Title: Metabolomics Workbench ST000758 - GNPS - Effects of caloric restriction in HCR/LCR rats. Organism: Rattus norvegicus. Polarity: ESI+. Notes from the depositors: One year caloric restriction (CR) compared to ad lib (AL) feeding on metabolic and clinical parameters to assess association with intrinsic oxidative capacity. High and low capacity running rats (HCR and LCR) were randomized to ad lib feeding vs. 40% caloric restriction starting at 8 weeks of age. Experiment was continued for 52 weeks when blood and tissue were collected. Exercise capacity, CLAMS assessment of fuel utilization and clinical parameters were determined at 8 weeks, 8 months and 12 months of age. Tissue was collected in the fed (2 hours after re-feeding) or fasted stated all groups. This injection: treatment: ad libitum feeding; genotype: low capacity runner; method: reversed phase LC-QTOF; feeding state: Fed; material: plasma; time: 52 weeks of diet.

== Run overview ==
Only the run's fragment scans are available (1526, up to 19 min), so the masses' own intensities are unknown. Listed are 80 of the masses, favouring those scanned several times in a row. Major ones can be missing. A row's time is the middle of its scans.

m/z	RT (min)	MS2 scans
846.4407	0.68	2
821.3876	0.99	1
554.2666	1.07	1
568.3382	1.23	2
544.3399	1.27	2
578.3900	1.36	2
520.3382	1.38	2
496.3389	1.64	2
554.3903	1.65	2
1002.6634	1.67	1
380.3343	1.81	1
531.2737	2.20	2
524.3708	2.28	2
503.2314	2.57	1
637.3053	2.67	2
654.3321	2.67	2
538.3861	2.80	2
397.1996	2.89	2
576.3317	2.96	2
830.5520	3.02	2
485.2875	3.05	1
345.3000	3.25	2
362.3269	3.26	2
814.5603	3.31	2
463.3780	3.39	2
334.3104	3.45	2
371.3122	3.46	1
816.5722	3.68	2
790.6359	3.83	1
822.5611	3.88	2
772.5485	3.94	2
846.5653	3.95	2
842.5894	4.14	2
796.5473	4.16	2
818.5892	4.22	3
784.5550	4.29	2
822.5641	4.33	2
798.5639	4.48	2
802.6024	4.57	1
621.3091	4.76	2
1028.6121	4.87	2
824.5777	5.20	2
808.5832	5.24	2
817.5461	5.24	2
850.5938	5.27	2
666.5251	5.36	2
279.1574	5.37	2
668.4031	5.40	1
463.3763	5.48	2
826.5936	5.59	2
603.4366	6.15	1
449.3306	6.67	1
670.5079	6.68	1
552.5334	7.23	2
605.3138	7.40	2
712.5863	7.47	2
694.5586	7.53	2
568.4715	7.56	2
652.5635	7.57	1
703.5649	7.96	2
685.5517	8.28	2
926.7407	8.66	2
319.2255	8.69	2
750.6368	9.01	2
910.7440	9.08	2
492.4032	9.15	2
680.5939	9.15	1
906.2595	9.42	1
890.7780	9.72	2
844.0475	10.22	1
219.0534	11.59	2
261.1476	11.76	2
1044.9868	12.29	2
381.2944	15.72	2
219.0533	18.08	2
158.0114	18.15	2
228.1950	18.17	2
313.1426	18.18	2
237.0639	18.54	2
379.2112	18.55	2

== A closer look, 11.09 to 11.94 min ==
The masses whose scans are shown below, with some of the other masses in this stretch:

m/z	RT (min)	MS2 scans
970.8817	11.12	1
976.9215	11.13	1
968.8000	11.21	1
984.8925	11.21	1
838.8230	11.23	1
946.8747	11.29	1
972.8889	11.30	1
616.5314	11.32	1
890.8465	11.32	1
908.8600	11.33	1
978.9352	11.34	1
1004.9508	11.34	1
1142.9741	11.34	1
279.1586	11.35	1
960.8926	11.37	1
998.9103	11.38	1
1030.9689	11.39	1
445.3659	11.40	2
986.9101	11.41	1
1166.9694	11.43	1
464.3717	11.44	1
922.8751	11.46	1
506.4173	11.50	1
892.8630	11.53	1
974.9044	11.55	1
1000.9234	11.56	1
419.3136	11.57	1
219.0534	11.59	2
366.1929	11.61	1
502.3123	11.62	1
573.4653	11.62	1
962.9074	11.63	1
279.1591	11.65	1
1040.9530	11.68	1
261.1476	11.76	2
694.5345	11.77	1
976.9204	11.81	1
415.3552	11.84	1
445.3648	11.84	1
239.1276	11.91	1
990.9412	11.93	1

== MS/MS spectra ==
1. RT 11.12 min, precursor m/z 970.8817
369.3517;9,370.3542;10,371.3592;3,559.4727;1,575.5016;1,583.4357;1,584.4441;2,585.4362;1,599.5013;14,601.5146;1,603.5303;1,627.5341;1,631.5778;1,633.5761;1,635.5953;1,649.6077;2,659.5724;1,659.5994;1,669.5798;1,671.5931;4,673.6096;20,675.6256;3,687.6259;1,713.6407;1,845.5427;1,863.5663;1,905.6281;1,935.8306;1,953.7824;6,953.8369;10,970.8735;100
The ion is best explained as C62H116NO6+.
Peak assignments:
- 970.8735 C62H116NO6+ (precursor)
- 713.6407 C47H85O4+
- 687.6259 C45H83O4+
- 675.6256 C44H83O4+
- 673.6096 C44H81O4+
- 669.5798 C44H77O4+
- 659.5994 C43H79O4+
- 635.5953 C41H79O4+
- 627.5341 C41H71O4+
- 599.5013 C39H67O4+
- 575.5016 C37H67O4+
- 369.3517 C27H45+

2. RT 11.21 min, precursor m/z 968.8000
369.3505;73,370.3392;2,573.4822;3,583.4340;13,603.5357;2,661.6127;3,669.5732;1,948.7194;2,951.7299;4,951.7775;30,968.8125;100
Best ion formula, uncertain: C64H106NO5+. Estimated probability 0.56.
Peak assignments:
- 968.8125 C64H106NO5+ (precursor)
- 951.7775 C64H103O5+
- 583.4340 C37H59O5+
- 369.3505 C27H45+

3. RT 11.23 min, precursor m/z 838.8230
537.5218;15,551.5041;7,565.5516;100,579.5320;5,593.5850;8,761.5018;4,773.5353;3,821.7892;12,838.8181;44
TG O-50:0, C53H104O5, [M+NH4]+ (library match).
Peak assignments:
- 838.8181 C53H108NO5+ (precursor)
- 593.5850 C39H77O3+
- 537.5218 C35H69O3+

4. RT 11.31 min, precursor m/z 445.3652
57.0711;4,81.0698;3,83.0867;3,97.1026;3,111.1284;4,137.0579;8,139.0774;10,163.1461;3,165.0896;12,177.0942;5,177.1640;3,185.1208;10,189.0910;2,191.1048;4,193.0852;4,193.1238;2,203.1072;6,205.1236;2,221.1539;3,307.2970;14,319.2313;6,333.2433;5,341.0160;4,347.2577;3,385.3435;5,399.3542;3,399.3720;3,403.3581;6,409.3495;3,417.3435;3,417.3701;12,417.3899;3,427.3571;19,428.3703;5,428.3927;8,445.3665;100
Best ion formula, uncertain: C29H49O3+. A better scan would help confirm this.

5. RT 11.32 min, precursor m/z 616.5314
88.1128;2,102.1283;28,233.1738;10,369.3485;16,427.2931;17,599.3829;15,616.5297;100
Fragments with one fitting formula: 102.1283 C6H16N+, 88.1128 C5H14N+. No confident formula. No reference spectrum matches.

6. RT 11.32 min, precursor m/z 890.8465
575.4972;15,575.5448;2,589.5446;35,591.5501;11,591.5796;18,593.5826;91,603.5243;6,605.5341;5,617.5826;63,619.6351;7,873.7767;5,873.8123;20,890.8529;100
Ion formula C57H112NO5+; adduct and structure open. A better scan would help confirm this.

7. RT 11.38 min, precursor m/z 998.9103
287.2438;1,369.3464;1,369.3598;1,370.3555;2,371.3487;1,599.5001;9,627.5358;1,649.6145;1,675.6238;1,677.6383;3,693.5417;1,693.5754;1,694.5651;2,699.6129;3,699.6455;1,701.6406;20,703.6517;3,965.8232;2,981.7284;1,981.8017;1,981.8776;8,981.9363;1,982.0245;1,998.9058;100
Ion formula C64H120NO6+; adduct and structure open. Estimated probability 0.90. Likely class: Glycerolipids. A better scan would help confirm this.
Peak assignments:
- 998.9058 C64H120NO6+ (precursor)
- 703.6517 C45H85NO4+•
- 701.6406 C46H85O4+
- 699.6129 C45H81NO4+•
- 649.6145 C42H81O4+
- 627.5358 C41H71O4+

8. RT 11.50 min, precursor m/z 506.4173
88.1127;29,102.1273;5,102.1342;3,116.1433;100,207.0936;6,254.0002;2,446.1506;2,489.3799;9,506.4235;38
Fragments with one fitting formula: 116.1433 C7H18N+, 88.1127 C5H14N+. Ranked ion formulas (unconfirmed): C31H56NO4+, score 0.30. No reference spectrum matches.

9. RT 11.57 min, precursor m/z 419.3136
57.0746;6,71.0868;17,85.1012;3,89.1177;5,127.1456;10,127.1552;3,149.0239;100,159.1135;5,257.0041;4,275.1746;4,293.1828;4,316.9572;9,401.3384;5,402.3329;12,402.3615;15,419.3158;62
Likely formula C26H42O4 ([M+H]+, ion C26H43O4+). A better scan would help confirm this. Estimated probability 0.76.
Possible structures for C26H42O4 [M+H]+ (probability):
- Diisononyl phthalate, CC(C)CCCCCCOC(=O)c1ccccc1C(=O)OCCCCCCC(C)C (11%)
- Bis(3,5,5-trimethylhexyl) phthalate, CC(CCOC(=O)c1ccccc1C(=O)OCCC(C)CC(C)(C)C)CC(C)(C)C (5%)
- Dinonyl phthalate, CCCCCCCCCOC(=O)c1ccccc1C(=O)OCCCCCCCCC (4%)
- none of these (80%)
Peak assignments:
- 419.3158 C26H43O4+ (precursor)
- 149.0239 C8H5O3+

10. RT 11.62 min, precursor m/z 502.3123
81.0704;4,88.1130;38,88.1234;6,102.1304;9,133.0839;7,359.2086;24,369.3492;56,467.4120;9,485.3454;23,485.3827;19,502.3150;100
Fragments with one fitting formula: 88.1130 C5H14N+, 81.0704 C6H9+. No confident formula. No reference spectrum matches.

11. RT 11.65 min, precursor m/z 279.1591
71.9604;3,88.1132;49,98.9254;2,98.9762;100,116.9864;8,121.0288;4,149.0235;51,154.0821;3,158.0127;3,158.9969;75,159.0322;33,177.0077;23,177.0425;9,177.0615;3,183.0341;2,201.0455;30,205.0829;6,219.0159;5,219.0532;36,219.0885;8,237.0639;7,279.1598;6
Probably not a sample metabolite as such: calcium adduct ion, CaC10H27N2O4+. Estimated probability 0.73.

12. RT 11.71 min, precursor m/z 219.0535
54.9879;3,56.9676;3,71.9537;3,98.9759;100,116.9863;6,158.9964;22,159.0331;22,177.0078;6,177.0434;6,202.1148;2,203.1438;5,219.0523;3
Likely metal adduct ion. Estimated probability 0.60.

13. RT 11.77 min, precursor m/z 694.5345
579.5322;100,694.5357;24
Ion formula C37H77NO8P+; adduct and structure open. A better scan would help confirm this.

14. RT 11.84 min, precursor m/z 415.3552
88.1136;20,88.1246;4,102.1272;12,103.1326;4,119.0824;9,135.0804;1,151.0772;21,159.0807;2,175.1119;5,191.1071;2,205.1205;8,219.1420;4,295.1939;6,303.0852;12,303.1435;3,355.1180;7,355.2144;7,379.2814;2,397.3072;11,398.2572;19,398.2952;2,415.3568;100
Best ion formula, uncertain: C28H47O2+. A better scan would help confirm this.

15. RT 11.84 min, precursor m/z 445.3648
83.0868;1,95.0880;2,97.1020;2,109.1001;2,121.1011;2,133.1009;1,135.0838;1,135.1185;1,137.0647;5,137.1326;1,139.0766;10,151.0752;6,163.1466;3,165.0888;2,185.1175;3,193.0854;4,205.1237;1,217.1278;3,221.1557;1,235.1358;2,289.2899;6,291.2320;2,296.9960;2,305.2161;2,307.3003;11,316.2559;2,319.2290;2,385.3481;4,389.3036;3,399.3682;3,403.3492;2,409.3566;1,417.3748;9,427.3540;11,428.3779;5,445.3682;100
Ion formula C29H49O3+; adduct and structure open.

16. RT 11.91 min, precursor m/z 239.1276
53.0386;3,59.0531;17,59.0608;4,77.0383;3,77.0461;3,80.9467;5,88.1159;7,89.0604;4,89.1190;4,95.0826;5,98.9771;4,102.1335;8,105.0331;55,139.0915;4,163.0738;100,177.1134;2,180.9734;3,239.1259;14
Best ion formula, uncertain: C13H19O4+. A better scan would help confirm this.

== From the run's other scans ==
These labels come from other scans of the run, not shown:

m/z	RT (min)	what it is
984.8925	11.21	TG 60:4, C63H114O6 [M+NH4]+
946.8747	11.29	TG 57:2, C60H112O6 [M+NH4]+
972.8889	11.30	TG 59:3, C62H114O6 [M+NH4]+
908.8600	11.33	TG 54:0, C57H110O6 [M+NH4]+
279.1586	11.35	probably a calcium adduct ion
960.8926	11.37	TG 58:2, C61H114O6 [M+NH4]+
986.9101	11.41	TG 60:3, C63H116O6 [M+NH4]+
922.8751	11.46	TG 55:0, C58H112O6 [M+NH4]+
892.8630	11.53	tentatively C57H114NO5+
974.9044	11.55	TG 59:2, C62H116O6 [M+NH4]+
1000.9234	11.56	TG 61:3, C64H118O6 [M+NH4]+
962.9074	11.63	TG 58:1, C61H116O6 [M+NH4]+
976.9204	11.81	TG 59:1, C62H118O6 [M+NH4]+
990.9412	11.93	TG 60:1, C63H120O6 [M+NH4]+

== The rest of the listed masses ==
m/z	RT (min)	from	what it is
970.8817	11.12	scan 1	C62H116NO6+
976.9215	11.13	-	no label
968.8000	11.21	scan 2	tentatively C64H106NO5+
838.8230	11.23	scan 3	putatively TG O-50:0, C53H104O5 [M+NH4]+
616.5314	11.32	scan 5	no label
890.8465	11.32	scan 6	probably C57H112NO5+
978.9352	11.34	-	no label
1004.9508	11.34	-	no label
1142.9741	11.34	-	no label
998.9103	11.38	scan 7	probably C64H120NO6+
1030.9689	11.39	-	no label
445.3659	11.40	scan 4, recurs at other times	tentatively C29H49O3+ (perhaps background, or a peak's tail)
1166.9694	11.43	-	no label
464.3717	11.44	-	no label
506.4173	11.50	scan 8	no label
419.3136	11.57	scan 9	probably C26H42O4 [M+H]+
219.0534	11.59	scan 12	probably a metal adduct ion
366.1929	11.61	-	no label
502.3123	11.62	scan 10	no label
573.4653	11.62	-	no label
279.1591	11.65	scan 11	probably a calcium adduct ion
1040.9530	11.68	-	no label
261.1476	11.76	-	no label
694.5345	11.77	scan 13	probably C37H77NO8P+
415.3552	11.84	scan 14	tentatively C28H47O2+
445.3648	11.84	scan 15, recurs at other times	probably C29H49O3+ (perhaps background, or a peak's tail)
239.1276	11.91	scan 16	tentatively C13H19O4+